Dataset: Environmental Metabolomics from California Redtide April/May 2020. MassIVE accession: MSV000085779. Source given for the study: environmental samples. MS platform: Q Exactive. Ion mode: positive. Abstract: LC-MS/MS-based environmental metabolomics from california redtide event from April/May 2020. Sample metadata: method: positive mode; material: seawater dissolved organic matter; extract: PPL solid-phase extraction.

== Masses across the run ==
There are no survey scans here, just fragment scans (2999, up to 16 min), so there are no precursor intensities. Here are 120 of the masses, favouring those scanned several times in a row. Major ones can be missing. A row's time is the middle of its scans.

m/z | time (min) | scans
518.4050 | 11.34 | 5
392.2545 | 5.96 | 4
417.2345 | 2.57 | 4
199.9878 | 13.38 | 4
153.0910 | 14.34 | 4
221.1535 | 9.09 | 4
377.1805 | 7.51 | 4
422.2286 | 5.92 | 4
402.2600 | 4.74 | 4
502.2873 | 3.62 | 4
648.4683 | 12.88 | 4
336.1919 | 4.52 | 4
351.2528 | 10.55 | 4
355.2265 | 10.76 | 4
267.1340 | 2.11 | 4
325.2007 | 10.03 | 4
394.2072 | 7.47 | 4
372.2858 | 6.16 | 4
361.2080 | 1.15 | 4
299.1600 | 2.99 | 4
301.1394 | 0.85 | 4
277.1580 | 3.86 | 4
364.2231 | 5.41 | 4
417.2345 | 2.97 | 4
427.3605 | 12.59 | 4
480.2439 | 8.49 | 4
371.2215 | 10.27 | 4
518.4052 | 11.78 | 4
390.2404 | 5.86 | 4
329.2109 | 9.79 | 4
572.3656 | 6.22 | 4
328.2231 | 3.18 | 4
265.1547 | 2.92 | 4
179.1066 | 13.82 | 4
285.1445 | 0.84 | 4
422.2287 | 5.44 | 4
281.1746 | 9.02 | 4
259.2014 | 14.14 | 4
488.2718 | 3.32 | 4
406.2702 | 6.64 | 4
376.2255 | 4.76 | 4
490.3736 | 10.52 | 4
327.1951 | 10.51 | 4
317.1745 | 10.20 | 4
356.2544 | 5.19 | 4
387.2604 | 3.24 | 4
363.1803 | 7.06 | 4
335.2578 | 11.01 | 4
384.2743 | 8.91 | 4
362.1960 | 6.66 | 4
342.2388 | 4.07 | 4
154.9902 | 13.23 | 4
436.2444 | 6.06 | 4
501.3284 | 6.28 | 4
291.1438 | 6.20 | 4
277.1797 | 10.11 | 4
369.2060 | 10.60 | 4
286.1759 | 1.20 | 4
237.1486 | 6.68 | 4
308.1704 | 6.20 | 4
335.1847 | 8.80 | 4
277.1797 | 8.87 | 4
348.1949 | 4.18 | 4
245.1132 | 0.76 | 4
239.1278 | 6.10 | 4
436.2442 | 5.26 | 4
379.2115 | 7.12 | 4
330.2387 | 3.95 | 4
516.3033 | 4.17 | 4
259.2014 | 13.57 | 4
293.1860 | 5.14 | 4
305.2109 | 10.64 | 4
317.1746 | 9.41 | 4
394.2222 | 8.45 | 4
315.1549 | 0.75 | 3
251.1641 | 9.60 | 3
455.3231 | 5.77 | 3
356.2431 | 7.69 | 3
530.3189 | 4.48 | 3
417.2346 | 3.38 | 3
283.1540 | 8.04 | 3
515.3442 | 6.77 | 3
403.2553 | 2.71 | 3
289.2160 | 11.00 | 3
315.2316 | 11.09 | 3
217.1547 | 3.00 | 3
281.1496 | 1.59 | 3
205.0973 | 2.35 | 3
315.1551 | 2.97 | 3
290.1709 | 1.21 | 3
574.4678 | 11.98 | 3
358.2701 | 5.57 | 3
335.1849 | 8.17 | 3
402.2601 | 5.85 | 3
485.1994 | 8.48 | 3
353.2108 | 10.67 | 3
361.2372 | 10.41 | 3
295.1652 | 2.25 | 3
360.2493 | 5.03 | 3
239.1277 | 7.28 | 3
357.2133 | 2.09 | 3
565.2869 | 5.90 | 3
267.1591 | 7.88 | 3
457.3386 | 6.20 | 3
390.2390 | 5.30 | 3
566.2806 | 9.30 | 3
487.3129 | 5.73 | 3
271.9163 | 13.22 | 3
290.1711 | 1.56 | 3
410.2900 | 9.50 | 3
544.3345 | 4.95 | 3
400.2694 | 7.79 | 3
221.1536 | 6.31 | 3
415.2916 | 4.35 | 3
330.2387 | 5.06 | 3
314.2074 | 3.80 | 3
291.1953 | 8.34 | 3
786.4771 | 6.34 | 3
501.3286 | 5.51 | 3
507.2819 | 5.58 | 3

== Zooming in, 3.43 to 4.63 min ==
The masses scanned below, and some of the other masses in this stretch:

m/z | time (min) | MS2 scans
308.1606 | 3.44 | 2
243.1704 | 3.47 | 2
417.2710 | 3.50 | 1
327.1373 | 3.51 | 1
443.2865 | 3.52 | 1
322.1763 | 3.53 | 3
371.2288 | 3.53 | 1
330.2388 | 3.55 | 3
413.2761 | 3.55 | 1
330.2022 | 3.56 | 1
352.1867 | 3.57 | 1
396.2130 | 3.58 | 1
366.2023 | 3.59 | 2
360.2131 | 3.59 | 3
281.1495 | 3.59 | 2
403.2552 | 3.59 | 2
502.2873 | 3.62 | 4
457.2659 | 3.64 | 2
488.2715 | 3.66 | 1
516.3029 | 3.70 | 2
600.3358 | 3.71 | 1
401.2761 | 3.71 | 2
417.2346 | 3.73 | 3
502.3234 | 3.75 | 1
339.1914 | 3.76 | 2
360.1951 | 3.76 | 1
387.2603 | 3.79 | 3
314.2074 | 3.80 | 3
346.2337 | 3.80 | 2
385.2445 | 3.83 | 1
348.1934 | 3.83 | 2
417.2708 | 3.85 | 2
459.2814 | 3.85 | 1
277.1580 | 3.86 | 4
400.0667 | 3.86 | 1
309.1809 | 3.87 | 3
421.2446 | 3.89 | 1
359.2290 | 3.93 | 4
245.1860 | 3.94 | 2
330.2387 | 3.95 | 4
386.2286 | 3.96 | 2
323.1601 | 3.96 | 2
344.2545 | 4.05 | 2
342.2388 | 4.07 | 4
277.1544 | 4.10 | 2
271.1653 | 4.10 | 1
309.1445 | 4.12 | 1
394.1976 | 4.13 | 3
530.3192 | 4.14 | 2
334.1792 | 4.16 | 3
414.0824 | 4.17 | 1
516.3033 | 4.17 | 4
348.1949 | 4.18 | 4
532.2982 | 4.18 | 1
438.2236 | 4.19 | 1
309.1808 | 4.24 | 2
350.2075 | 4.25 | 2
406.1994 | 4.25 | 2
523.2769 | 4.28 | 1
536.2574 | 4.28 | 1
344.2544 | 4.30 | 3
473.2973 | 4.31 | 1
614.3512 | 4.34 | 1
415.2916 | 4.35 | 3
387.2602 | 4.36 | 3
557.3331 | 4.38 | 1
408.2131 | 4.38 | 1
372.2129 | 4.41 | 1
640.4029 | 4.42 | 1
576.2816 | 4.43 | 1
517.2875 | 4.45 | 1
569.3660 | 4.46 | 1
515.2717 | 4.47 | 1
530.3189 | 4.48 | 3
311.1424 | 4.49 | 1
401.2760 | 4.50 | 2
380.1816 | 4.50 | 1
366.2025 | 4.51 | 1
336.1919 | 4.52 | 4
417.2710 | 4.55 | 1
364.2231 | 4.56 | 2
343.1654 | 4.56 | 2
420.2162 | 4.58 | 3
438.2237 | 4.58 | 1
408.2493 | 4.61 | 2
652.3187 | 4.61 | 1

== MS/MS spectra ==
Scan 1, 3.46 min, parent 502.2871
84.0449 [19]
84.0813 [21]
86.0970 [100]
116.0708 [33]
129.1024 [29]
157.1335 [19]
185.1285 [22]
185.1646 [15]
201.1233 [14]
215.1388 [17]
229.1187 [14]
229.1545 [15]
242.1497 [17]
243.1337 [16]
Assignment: Likely formula C22H39N5O8 ([M+H]+, ion C22H40N5O8+). This scan alone may not settle the call. (p = 0.79).
Assigned peaks:
  84.0449 C4H6NO+
  84.0813 C5H10N+
  86.0970 C5H12N+
  116.0708 C5H10NO2+
  129.1024 C6H13N2O+
  157.1335 C8H17N2O+
  185.1285 C9H17N2O2+
  185.1646 C10H21N2O+
  201.1233 C9H17N2O3+
  215.1388 C10H19N2O3+
  229.1187 C10H17N2O4+
  229.1545 C11H21N2O3+
  242.1497 C11H20N3O3+
  243.1337 C11H19N2O4+

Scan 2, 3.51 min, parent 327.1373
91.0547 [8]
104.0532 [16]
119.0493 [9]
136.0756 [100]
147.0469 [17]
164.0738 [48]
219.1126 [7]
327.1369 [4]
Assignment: Likely formula C15H22N2O4S ([M+H]+, ion C15H23N2O4S+). (p = 0.98).
Assigned peaks:
  91.0547 C7H7+
  104.0532 C4H10NS+
  119.0493 C8H7O+
  136.0756 C8H10NO+
  147.0469 C6H11O2S+
  164.0738 C6H14NO2S+
  219.1126 C12H15N2O2+
  327.1369 C15H23N2O4S+ (precursor)
Ranked candidates for C15H22N2O4S [M+H]+:
  COC(=O)C(CCSC)NC(=O)C(N)Cc1ccc(O)cc1 (in silico), p=22%
  something else, p=78%

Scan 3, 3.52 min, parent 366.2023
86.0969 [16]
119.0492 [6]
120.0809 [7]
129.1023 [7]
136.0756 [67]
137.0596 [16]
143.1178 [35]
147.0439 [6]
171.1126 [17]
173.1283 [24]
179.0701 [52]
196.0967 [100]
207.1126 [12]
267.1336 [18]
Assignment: Likely formula C18H27N3O5 ([M+H]+, ion C18H28N3O5+). (p = 0.99).
Assigned peaks:
  86.0969 C5H12N+
  119.0492 C8H7O+
  120.0809 C8H10N+
  129.1023 C6H13N2O+
  136.0756 C8H10NO+
  137.0596 C8H9O2+
  143.1178 C7H15N2O+
  147.0439 C9H7O2+
  171.1126 C8H15N2O2+
  173.1283 C8H17N2O2+
  179.0701 C10H11O3+
  196.0967 C10H14NO3+
  207.1126 C11H15N2O2+
  267.1336 C13H19N2O4+

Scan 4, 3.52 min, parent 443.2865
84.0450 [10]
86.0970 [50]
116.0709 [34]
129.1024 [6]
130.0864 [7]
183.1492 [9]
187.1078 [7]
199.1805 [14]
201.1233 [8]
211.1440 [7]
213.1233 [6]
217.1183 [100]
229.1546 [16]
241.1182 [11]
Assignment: Likely formula C21H38N4O6 ([M+H]+, ion C21H39N4O6+). (p = 0.94).
Assigned peaks:
  84.0450 C4H6NO+
  86.0970 C5H12N+
  116.0709 C5H10NO2+
  129.1024 C6H13N2O+
  130.0864 C6H12NO2+
  183.1492 C10H19N2O+
  187.1078 C8H15N2O3+
  199.1805 C11H23N2O+
  201.1233 C9H17N2O3+
  211.1440 C11H19N2O2+
  213.1233 C10H17N2O3+
  217.1183 C9H17N2O4+
  229.1546 C11H21N2O3+
  241.1182 C11H17N2O4+

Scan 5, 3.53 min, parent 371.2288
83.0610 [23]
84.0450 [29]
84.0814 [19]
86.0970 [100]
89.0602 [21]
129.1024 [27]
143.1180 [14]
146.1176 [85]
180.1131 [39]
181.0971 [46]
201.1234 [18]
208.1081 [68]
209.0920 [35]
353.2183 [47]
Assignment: Likely formula C17H30N4O5 ([M+H]+, ion C17H31N4O5+). (p = 0.99).
Assigned peaks:
  83.0610 C4H7N2+
  84.0450 C4H6NO+
  84.0814 C5H10N+
  86.0970 C5H12N+
  129.1024 C6H13N2O+
  143.1180 C7H15N2O+
  146.1176 C7H16NO2+
  180.1131 C9H14N3O+
  181.0971 C9H13N2O2+
  201.1234 C9H17N2O3+
  208.1081 C10H14N3O2+
  209.0920 C10H13N2O3+
  353.2183 C17H29N4O4+

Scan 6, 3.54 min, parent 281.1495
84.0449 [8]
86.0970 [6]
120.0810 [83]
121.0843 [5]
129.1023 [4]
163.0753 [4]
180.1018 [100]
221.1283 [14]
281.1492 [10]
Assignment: Likely formula C14H20N2O4 ([M+H]+, ion C14H21N2O4+). (p = 0.98).
Assigned peaks:
  84.0449 C4H6NO+
  86.0970 C5H12N+
  120.0810 C8H10N+
  129.1023 C6H13N2O+
  163.0753 C10H11O2+
  180.1018 C10H14NO2+
  221.1283 C12H17N2O2+
  281.1492 C14H21N2O4+ (precursor)
Ranked candidates for C14H20N2O4 [M+H]+:
  COC(=O)C(Cc1ccccc1)NC(=O)C(N)C(C)O (in silico), p=21%
  something else, p=79%

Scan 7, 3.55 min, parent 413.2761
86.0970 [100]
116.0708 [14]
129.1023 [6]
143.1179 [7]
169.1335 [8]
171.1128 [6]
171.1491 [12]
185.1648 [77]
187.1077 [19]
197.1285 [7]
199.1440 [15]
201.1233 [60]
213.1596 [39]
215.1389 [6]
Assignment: Likely formula C20H36N4O5 ([M+H]+, ion C20H37N4O5+). (p = 0.82).
Assigned peaks:
  86.0970 C5H12N+
  116.0708 C5H10NO2+
  129.1023 C6H13N2O+
  143.1179 C7H15N2O+
  169.1335 C9H17N2O+
  171.1128 C8H15N2O2+
  171.1491 C9H19N2O+
  185.1648 C10H21N2O+
  187.1077 C8H15N2O3+
  197.1285 C10H17N2O2+
  199.1440 C10H19N2O2+
  201.1233 C9H17N2O3+
  213.1596 C11H21N2O2+
  215.1389 C10H19N2O3+

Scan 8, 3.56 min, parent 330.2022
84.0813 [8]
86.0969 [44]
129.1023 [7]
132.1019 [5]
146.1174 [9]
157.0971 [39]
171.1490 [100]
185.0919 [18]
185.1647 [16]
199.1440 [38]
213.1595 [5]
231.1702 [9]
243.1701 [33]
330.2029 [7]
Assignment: Likely formula C15H27N3O5 ([M+H]+, ion C15H28N3O5+). (p = 0.99).
Assigned peaks:
  84.0813 C5H10N+
  86.0969 C5H12N+
  129.1023 C6H13N2O+
  132.1019 C6H14NO2+
  146.1174 C7H16NO2+
  157.0971 C7H13N2O2+
  171.1490 C9H19N2O+
  185.0919 C8H13N2O3+
  185.1647 C10H21N2O+
  199.1440 C10H19N2O2+
  213.1595 C11H21N2O2+
  231.1702 C11H23N2O3+
  243.1701 C12H23N2O3+
  330.2029 C15H28N3O5+ (precursor)

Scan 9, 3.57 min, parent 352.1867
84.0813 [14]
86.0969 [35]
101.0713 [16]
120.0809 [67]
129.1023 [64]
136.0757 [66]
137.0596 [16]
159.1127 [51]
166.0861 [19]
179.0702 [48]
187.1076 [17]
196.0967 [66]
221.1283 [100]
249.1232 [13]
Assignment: Likely formula C17H25N3O5 ([M+H]+, ion C17H26N3O5+). (p = 0.98).
Assigned peaks:
  84.0813 C5H10N+
  86.0969 C5H12N+
  101.0713 C4H9N2O+
  120.0809 C8H10N+
  129.1023 C6H13N2O+
  136.0757 C8H10NO+
  137.0596 C8H9O2+
  159.1127 C7H15N2O2+
  166.0861 C9H12NO2+
  179.0702 C10H11O3+
  187.1076 C8H15N2O3+
  196.0967 C10H14NO3+
  221.1283 C12H17N2O2+
  249.1232 C13H17N2O3+

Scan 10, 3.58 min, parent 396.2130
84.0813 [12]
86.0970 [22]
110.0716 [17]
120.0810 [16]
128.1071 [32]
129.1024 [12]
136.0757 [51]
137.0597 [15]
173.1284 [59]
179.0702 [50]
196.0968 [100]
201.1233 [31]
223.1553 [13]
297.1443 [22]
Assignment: Likely formula C19H29N3O6 ([M+H]+, ion C19H30N3O6+). (p = 0.99). Likely class: Polypeptides.
Assigned peaks:
  84.0813 C5H10N+
  86.0970 C5H12N+
  110.0716 C5H8N3+
  120.0810 C8H10N+
  128.1071 C7H14NO+
  129.1024 C6H13N2O+
  136.0757 C8H10NO+
  137.0597 C8H9O2+
  173.1284 C8H17N2O2+
  179.0702 C10H11O3+
  196.0968 C10H14NO3+
  201.1233 C9H17N2O3+
  223.1553 C10H23O5+
  297.1443 C14H21N2O5+
Ranked candidates for C19H29N3O6 [M+H]+:
  COC(=O)C(Cc1ccc(O)cc1)NC(=O)C(NC(=O)C(N)C(C)C)C(C)O (in silico), p=11%
  something else, p=89%

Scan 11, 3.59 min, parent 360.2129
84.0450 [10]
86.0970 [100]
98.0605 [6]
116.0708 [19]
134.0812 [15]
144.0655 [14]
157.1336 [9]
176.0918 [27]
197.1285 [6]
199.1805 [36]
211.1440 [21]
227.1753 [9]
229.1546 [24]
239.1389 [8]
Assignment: Likely formula C16H29N3O6 ([M+H]+, ion C16H30N3O6+). (p = 0.95).
Assigned peaks:
  84.0450 C4H6NO+
  86.0970 C5H12N+
  98.0605 C5H8NO+
  116.0708 C5H10NO2+
  134.0812 C5H12NO3+
  144.0655 C6H10NO3+
  157.1336 C8H17N2O+
  176.0918 C7H14NO4+
  197.1285 C10H17N2O2+
  199.1805 C11H23N2O+
  211.1440 C11H19N2O2+
  227.1753 C12H23N2O2+
  229.1546 C11H21N2O3+
  239.1389 C12H19N2O3+

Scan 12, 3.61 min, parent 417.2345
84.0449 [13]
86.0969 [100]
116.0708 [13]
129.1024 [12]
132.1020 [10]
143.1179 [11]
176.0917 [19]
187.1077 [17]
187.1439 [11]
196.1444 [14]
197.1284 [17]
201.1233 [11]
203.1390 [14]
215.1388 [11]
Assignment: Likely formula C18H32N4O7 ([M+H]+, ion C18H33N4O7+). (p = 0.88).
Assigned peaks:
  84.0449 C4H6NO+
  86.0969 C5H12N+
  116.0708 C5H10NO2+
  129.1024 C6H13N2O+
  132.1020 C6H14NO2+
  143.1179 C7H15N2O+
  176.0917 C7H14NO4+
  187.1077 C8H15N2O3+
  187.1439 C9H19N2O2+
  196.1444 C10H18N3O+
  197.1284 C10H17N2O2+
  201.1233 C9H17N2O3+
  203.1390 C9H19N2O3+
  215.1388 C10H19N2O3+

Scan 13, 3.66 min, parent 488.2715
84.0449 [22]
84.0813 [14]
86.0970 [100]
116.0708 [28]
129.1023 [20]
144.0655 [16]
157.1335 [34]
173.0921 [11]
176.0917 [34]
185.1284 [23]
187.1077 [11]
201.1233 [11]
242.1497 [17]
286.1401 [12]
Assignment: Likely formula C21H37N5O8 ([M+H]+, ion C21H38N5O8+). This scan alone may not settle the call. (p = 0.76).
Assigned peaks:
  84.0449 C4H6NO+
  84.0813 C5H10N+
  86.0970 C5H12N+
  116.0708 C5H10NO2+
  129.1023 C6H13N2O+
  144.0655 C6H10NO3+
  157.1335 C8H17N2O+
  173.0921 C7H13N2O3+
  176.0917 C7H14NO4+
  185.1284 C9H17N2O2+
  187.1077 C8H15N2O3+
  201.1233 C9H17N2O3+
  242.1497 C11H20N3O3+
  286.1401 C12H20N3O5+

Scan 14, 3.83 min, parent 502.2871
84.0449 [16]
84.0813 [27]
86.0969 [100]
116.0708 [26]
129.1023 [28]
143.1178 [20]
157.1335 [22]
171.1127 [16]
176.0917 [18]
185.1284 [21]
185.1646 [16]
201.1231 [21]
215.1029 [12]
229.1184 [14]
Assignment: Tentative composition C22H40N5O8+. (p = 0.62).
Assigned peaks:
  84.0449 C4H6NO+
  84.0813 C5H10N+
  86.0969 C5H12N+
  116.0708 C5H10NO2+
  129.1023 C6H13N2O+
  143.1178 C7H15N2O+
  157.1335 C8H17N2O+
  171.1127 C8H15N2O2+
  176.0917 C7H14NO4+
  185.1284 C9H17N2O2+
  185.1646 C10H21N2O+
  201.1231 C9H17N2O3+
  215.1029 C9H15N2O4+
  229.1184 C10H17N2O4+

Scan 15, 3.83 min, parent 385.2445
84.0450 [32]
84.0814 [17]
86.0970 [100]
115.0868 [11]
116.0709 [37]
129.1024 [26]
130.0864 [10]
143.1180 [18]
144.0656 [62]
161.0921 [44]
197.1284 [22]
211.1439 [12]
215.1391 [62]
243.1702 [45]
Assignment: Tentative composition C18H33N4O5+. (p = 0.65).
Assigned peaks:
  84.0450 C4H6NO+
  84.0814 C5H10N+
  86.0970 C5H12N+
  115.0868 C5H11N2O+
  116.0709 C5H10NO2+
  129.1024 C6H13N2O+
  130.0864 C6H12NO2+
  143.1180 C7H15N2O+
  144.0656 C6H10NO3+
  161.0921 C6H13N2O3+
  197.1284 C10H17N2O2+
  211.1439 C11H19N2O2+
  215.1391 C10H19N2O3+
  243.1702 C12H23N2O3+

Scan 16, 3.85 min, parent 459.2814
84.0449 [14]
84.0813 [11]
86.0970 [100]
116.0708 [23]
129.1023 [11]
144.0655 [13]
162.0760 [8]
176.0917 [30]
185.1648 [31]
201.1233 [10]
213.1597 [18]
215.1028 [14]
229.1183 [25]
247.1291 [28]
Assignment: Tentative composition C21H39N4O7+. (p = 0.54).
Assigned peaks:
  84.0449 C4H6NO+
  84.0813 C5H10N+
  86.0970 C5H12N+
  116.0708 C5H10NO2+
  129.1023 C6H13N2O+
  144.0655 C6H10NO3+
  162.0760 C6H12NO4+
  176.0917 C7H14NO4+
  185.1648 C10H21N2O+
  201.1233 C9H17N2O3+
  213.1597 C11H21N2O2+
  215.1028 C9H15N2O4+
  229.1183 C10H17N2O4+
  247.1291 C10H19N2O5+

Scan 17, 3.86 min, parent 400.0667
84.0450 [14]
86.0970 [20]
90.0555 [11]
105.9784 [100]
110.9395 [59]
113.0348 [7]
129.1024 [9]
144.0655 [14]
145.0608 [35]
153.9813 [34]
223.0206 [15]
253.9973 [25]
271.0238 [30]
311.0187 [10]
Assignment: Likely formula C12H21N3O6S3 ([M+H]+, ion C12H22N3O6S3+). (p = 0.78).
Assigned peaks:
  84.0450 C4H6NO+
  86.0970 C5H12N+
  90.0555 C3H8NO2+
  105.9784 C2H4NS2+
  113.0348 C4H5N2O2+
  129.1024 C6H13N2O+
  144.0655 C6H10NO3+
  145.0608 C5H9N2O3+
  153.9813 C2H4NO5S+
  223.0206 C6H11N2O3S2+
  253.9973 C7H12NO3S3+
  271.0238 C7H15N2O3S3+
  311.0187 C9H15N2O4S3+

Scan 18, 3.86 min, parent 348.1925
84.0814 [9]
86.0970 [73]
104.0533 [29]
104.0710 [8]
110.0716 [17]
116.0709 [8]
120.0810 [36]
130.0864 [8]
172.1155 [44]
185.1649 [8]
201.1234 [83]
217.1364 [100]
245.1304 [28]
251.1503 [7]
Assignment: Low-mass fragments fit 130.0864 C6H12NO2+, 120.0810 C8H10N+, 116.0709 C5H10NO2+, 110.0716 C5H8N3+, 104.0710 C4H10NO2+, 86.0970 C5H12N+, 84.0814 C5H10N+. Often a marker: 120.0810 (phenylalanine immonium), 110.0716 (histidine immonium), 86.0970 (leucine or isoleucine immonium); isomers are possible.

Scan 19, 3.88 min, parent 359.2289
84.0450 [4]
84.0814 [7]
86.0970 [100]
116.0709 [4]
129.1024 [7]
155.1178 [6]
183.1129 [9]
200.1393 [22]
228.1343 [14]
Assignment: Tentatively Leu-Asn-Ile, CCC(C)C(NC(=O)C(CC(N)=O)NC(=O)C(N)CC(C)C)C(=O)O or a related isomer (C16H30N4O5, [M+H]+). (p = 0.51).
Assigned peaks:
  84.0450 C4H6NO+
  84.0814 C5H10N+
  86.0970 C5H12N+
  116.0709 C5H10NO2+
  129.1024 C6H13N2O+
  155.1178 C8H15N2O+
  183.1129 C9H15N2O2+
  200.1393 C9H18N3O2+
  228.1343 C10H18N3O3+
Ranked candidates for C16H30N4O5 [M+H]+:
  Leu-Asn-Ile, CCC(C)C(NC(=O)C(CC(N)=O)NC(=O)C(N)CC(C)C)C(=O)O, p=17%
  Ile-Asn-Ile, CCC(C)C(N)C(=O)NC(CC(N)=O)C(=O)NC(C(=O)O)C(C)CC, p=12%
  Ile-Asn-Leu, CCC(C)C(N)C(=O)NC(CC(N)=O)C(=O)NC(CC(C)C)C(=O)O, p=7%
  Leu-Asn-Leu, CC(C)CC(N)C(=O)NC(CC(N)=O)C(=O)NC(CC(C)C)C(=O)O, p=6%
  something else, p=58%

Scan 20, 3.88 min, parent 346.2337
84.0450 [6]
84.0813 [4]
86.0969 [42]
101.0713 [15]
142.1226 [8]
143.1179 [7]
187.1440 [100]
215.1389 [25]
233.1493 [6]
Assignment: Tentatively Thr-Ile-Leu, CCC(C)C(NC(=O)C(N)C(C)O)C(=O)NC(CC(C)C)C(=O)O or a related isomer (C16H31N3O5, [M+H]+). (p = 0.51).
Assigned peaks:
  84.0450 C4H6NO+
  84.0813 C5H10N+
  86.0969 C5H12N+
  101.0713 C4H9N2O+
  142.1226 C8H16NO+
  143.1179 C7H15N2O+
  187.1440 C9H19N2O2+
  215.1389 C10H19N2O3+
  233.1493 C10H21N2O4+
Ranked candidates for C16H31N3O5 [M+H]+:
  Thr-Ile-Leu, CCC(C)C(NC(=O)C(N)C(C)O)C(=O)NC(CC(C)C)C(=O)O, p=9%
  Thr-Ile-Ile, CCC(C)C(NC(=O)C(NC(=O)C(N)C(C)O)C(C)CC)C(=O)O, p=5%
  Thr-Leu-Leu, CC(C)CC(NC(=O)C(CC(C)C)NC(=O)C(N)C(C)O)C(=O)O, p=5%
  Thr-Leu-Ile, CCC(C)C(NC(=O)C(CC(C)C)NC(=O)C(N)C(C)O)C(=O)O, p=4%
  something else, p=77%

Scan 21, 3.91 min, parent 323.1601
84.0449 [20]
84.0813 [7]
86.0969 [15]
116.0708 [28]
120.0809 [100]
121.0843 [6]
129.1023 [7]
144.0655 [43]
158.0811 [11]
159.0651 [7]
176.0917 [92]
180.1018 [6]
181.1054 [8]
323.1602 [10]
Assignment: Likely COC(=O)CCC(NC(=O)C(N)Cc1ccccc1)C(=O)OC or a close isomer (C16H22N2O5, [M+H]+). (p = 0.72).
Assigned peaks:
  84.0449 C4H6NO+
  84.0813 C5H10N+
  86.0969 C5H12N+
  116.0708 C5H10NO2+
  120.0809 C8H10N+
  129.1023 C6H13N2O+
  144.0655 C6H10NO3+
  158.0811 C7H12NO3+
  159.0651 C7H11O4+
  176.0917 C7H14NO4+
  180.1018 C10H14NO2+
  323.1602 C16H23N2O5+ (precursor)

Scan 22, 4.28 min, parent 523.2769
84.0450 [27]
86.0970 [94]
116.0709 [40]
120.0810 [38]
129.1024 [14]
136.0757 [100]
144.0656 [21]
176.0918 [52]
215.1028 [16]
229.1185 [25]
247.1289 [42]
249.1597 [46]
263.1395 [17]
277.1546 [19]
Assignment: Tentative composition C25H39N4O8+. This spectrum alone may not be enough to confirm it. (p = 0.72).
Assigned peaks:
  84.0450 C4H6NO+
  86.0970 C5H12N+
  116.0709 C5H10NO2+
  120.0810 C8H10N+
  129.1024 C6H13N2O+
  136.0757 C8H10NO+
  144.0656 C6H10NO3+
  176.0918 C7H14NO4+
  215.1028 C9H15N2O4+
  229.1185 C10H17N2O4+
  247.1289 C10H19N2O5+
  249.1597 C14H21N2O2+
  263.1395 C14H19N2O3+
  277.1546 C15H21N2O3+

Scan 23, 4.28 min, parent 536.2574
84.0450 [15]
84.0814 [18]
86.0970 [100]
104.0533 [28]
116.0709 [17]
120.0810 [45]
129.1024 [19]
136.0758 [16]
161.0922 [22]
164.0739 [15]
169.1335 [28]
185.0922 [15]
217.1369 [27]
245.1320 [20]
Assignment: Low-mass fragments fit 169.1335 C9H17N2O+, 161.0922 C6H13N2O3+, 136.0758 C8H10NO+, 129.1024 C6H13N2O+, 120.0810 C8H10N+, 116.0709 C5H10NO2+, 86.0970 C5H12N+, 84.0814 C5H10N+, 84.0450 C4H6NO+. Often a marker: 136.0758 (tyrosine immonium), 120.0810 (phenylalanine immonium), 86.0970 (leucine or isoleucine immonium); isomers are possible. Candidate ion formulas, none certain: C30H38N3O4S+, score 0.40.

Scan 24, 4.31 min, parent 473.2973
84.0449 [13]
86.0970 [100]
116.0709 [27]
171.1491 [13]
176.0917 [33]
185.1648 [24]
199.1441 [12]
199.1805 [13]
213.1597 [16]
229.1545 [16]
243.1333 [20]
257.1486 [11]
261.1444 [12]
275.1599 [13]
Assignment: Tentative composition C22H41N4O7+. (p = 0.65).
Assigned peaks:
  84.0449 C4H6NO+
  86.0970 C5H12N+
  116.0709 C5H10NO2+
  171.1491 C9H19N2O+
  176.0917 C7H14NO4+
  185.1648 C10H21N2O+
  199.1441 C10H19N2O2+
  199.1805 C11H23N2O+
  213.1597 C11H21N2O2+
  229.1545 C11H21N2O3+
  243.1333 C11H19N2O4+
  261.1444 C11H21N2O5+
  275.1599 C12H23N2O5+

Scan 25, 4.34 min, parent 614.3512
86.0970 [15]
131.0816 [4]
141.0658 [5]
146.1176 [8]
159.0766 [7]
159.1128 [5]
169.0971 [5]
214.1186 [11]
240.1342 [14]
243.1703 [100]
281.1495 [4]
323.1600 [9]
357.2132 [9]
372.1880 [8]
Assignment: Low-mass fragments fit 169.0971 C8H13N2O2+, 159.1128 C7H15N2O2+, 159.0766 C6H11N2O3+, 146.1176 C7H16NO2+, 141.0658 C6H9N2O2+, 86.0970 C5H12N+.

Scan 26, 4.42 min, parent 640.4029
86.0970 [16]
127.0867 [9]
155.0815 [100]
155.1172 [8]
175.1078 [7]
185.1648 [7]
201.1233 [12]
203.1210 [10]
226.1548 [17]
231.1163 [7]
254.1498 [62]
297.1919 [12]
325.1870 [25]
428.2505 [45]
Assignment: Likely formula C30H53N7O8 ([M+H]+, ion C30H54N7O8+). (p = 0.83).
Assigned peaks:
  86.0970 C5H12N+
  127.0867 C6H11N2O+
  155.0815 C7H11N2O2+
  155.1172 C8H15N2O+
  175.1078 C7H15N2O3+
  185.1648 C10H21N2O+
  201.1233 C9H17N2O3+
  226.1548 C11H20N3O2+
  231.1163 C18H15+
  254.1498 C12H20N3O3+
  428.2505 C19H34N5O6+

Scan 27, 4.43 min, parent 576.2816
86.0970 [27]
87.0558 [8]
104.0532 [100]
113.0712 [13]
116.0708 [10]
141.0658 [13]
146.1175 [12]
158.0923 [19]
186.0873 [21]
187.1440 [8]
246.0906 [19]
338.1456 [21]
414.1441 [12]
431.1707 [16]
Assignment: Low-mass fragments fit 158.0923 C6H12N3O2+, 146.1175 C7H16NO2+, 141.0658 C6H9N2O2+, 116.0708 C5H10NO2+, 113.0712 C5H9N2O+, 87.0558 C3H7N2O+, 86.0970 C5H12N+.

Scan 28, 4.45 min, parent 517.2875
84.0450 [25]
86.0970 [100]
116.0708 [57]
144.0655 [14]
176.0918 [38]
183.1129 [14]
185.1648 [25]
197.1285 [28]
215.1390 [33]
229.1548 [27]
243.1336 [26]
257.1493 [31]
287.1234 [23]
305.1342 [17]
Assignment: Low-mass fragments fit 144.0655 C6H10NO3+, 116.0708 C5H10NO2+, 86.0970 C5H12N+, 84.0450 C4H6NO+. Often a marker: 86.0970 (leucine or isoleucine immonium), 84.0450 (glutamate or glutamine fragment); isomers are possible.

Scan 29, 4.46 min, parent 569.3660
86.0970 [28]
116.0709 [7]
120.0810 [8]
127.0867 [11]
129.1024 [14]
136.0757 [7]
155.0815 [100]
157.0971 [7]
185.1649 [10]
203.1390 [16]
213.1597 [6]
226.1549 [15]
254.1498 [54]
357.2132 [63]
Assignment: Low-mass fragments fit 157.0971 C7H13N2O2+, 155.0815 C7H11N2O2+, 136.0757 C8H10NO+, 129.1024 C6H13N2O+, 127.0867 C6H11N2O+, 120.0810 C8H10N+, 116.0709 C5H10NO2+, 86.0970 C5H12N+. Often a marker: 86.0970 (leucine or isoleucine immonium); isomers are possible. Candidate ion formulas, none certain: C27H49N6O7+, score 0.17.

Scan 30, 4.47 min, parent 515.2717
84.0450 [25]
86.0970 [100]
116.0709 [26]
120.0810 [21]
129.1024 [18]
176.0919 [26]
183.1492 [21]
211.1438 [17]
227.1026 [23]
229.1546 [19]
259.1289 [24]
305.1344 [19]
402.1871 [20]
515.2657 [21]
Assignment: Low-mass fragments fit 129.1024 C6H13N2O+, 120.0810 C8H10N+, 116.0709 C5H10NO2+, 86.0970 C5H12N+, 84.0450 C4H6NO+. Often a marker: 120.0810 (phenylalanine immonium), 86.0970 (leucine or isoleucine immonium), 84.0450 (glutamate or glutamine fragment); isomers are possible.

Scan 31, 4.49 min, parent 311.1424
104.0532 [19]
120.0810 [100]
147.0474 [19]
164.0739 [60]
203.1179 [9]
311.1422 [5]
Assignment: Likely COC(=O)C(CCSC)NC(=O)C(N)Cc1ccccc1 or a close isomer (C15H22N2O3S, [M+H]+). (p = 0.74).
Assigned peaks:
  104.0532 C4H10NS+
  120.0810 C8H10N+
  147.0474 C6H11O2S+
  164.0739 C6H14NO2S+
  203.1179 C12H15N2O+
  311.1422 C15H23N2O3S+ (precursor)

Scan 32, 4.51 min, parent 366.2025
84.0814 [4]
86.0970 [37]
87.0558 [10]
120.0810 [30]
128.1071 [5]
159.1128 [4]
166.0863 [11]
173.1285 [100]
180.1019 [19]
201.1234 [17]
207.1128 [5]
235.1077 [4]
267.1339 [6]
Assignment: Tentatively Ser-Leu-Phe, CC(C)CC(NC(=O)C(N)CO)C(=O)NC(Cc1ccccc1)C(=O)O or a related isomer (C18H27N3O5, [M+H]+). (p = 0.53).
Assigned peaks:
  84.0814 C5H10N+
  86.0970 C5H12N+
  87.0558 C3H7N2O+
  120.0810 C8H10N+
  128.1071 C7H14NO+
  159.1128 C7H15N2O2+
  166.0863 C9H12NO2+
  173.1285 C8H17N2O2+
  180.1019 C10H14NO2+
  201.1234 C9H17N2O3+
  207.1128 C11H15N2O2+
  235.1077 C12H15N2O3+
  267.1339 C13H19N2O4+
Ranked candidates for C18H27N3O5 [M+H]+:
  Ser-Leu-Phe, CC(C)CC(NC(=O)C(N)CO)C(=O)NC(Cc1ccccc1)C(=O)O, p=26%
  Ser-Ile-Phe, CCC(C)C(NC(=O)C(N)CO)C(=O)NC(Cc1ccccc1)C(=O)O, p=7%
  something else, p=67%

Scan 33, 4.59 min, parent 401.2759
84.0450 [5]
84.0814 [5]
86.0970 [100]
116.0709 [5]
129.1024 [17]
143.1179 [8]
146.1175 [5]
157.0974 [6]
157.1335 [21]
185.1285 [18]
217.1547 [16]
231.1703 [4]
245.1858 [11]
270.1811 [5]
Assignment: Likely formula C19H36N4O5 ([M+H]+, ion C19H37N4O5+). (p = 0.82).
Assigned peaks:
  84.0450 C4H6NO+
  84.0814 C5H10N+
  86.0970 C5H12N+
  116.0709 C5H10NO2+
  129.1024 C6H13N2O+
  143.1179 C7H15N2O+
  146.1175 C7H16NO2+
  157.0974 C7H13N2O2+
  157.1335 C8H17N2O+
  185.1285 C9H17N2O2+
  217.1547 C10H21N2O3+
  231.1703 C11H23N2O3+
  245.1858 C12H25N2O3+
  270.1811 C13H24N3O3+

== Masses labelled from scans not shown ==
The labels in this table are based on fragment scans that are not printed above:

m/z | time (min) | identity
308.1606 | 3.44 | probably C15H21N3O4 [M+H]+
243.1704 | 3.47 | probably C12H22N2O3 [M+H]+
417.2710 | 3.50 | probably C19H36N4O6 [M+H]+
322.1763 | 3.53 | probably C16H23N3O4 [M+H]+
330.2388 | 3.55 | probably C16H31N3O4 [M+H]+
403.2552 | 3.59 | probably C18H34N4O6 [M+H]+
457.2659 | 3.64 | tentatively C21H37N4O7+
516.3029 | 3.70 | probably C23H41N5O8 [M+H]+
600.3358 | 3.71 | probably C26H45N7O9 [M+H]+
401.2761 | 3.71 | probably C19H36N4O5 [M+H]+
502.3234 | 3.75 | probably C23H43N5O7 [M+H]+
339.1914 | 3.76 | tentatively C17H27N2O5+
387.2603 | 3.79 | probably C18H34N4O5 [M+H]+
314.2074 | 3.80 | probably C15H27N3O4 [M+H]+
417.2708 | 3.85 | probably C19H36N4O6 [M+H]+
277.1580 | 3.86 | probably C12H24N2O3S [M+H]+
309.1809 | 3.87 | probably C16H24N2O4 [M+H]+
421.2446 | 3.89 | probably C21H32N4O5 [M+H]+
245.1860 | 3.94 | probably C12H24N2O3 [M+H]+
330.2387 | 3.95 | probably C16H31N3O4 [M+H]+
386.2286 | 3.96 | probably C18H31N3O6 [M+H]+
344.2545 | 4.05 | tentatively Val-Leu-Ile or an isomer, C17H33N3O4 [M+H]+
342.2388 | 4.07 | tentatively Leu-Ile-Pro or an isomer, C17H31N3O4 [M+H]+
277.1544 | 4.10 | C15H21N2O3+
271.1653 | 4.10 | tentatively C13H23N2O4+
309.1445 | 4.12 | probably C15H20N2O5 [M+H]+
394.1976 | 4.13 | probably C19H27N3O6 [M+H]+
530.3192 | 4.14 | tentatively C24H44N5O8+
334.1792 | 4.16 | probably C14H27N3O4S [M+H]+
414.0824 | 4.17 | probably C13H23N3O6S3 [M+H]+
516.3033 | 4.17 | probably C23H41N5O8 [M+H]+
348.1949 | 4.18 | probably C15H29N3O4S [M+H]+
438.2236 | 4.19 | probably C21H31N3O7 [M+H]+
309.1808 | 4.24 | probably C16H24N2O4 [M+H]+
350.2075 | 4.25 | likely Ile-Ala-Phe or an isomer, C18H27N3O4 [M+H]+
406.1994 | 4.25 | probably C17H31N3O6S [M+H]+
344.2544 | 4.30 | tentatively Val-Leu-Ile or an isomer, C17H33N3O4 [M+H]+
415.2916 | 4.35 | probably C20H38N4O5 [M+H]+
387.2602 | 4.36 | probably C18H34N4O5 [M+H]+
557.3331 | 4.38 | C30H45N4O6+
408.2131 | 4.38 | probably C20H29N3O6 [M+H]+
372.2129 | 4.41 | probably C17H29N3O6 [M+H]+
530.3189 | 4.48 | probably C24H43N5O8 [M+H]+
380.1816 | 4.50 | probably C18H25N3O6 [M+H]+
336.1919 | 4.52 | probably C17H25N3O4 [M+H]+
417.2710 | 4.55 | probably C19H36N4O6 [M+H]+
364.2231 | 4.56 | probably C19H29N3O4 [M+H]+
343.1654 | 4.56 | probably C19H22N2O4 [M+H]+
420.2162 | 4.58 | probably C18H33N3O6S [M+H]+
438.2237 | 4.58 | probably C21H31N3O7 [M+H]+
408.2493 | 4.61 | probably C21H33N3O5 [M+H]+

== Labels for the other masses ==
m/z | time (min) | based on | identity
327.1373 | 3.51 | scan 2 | probably C15H22N2O4S [M+H]+
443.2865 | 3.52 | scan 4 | probably C21H38N4O6 [M+H]+
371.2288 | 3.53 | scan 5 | probably C17H30N4O5 [M+H]+
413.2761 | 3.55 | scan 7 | probably C20H36N4O5 [M+H]+
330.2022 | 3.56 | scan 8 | probably C15H27N3O5 [M+H]+
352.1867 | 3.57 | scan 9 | probably C17H25N3O5 [M+H]+
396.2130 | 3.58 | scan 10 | probably C19H29N3O6 [M+H]+
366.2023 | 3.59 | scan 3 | probably C18H27N3O5 [M+H]+
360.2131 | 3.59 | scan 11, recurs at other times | probably C16H29N3O6 [M+H]+ (perhaps background, or a peak's tail)
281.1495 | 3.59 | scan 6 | probably C14H20N2O4 [M+H]+
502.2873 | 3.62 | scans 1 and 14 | probably C22H39N5O8 [M+H]+
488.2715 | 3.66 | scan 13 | probably C21H37N5O8 [M+H]+
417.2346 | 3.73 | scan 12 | probably C18H32N4O7 [M+H]+
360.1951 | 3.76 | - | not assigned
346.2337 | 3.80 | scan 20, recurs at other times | tentatively Thr-Ile-Leu or an isomer, C16H31N3O5 [M+H]+ (perhaps background, or a peak's tail)
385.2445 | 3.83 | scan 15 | tentatively C18H33N4O5+
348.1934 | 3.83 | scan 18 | not assigned
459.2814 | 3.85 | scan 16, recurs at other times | tentatively C21H39N4O7+ (perhaps background, or a peak's tail)
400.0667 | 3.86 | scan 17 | probably C12H21N3O6S3 [M+H]+
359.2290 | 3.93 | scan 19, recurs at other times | tentatively Leu-Asn-Ile or an isomer, C16H30N4O5 [M+H]+ (perhaps background, or a peak's tail)
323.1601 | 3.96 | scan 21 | likely COC(=O)CCC(NC(=O)C(N)Cc1ccccc1)C(=O)OC or an isomer, C16H22N2O5 [M+H]+
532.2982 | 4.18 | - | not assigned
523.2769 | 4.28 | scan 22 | tentatively C25H39N4O8+
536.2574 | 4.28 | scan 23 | not assigned
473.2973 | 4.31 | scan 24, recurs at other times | tentatively C22H41N4O7+ (perhaps background, or a peak's tail)
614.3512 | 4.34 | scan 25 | not assigned
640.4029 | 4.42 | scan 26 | probably C30H53N7O8 [M+H]+
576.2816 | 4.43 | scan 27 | not assigned
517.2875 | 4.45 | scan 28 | not assigned
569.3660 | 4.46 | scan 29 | not assigned
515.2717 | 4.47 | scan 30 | not assigned
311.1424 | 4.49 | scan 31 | likely COC(=O)C(CCSC)NC(=O)C(N)Cc1ccccc1 or an isomer, C15H22N2O3S [M+H]+
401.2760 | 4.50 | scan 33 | probably C19H36N4O5 [M+H]+
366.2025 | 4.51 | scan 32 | tentatively Ser-Leu-Phe or an isomer, C18H27N3O5 [M+H]+
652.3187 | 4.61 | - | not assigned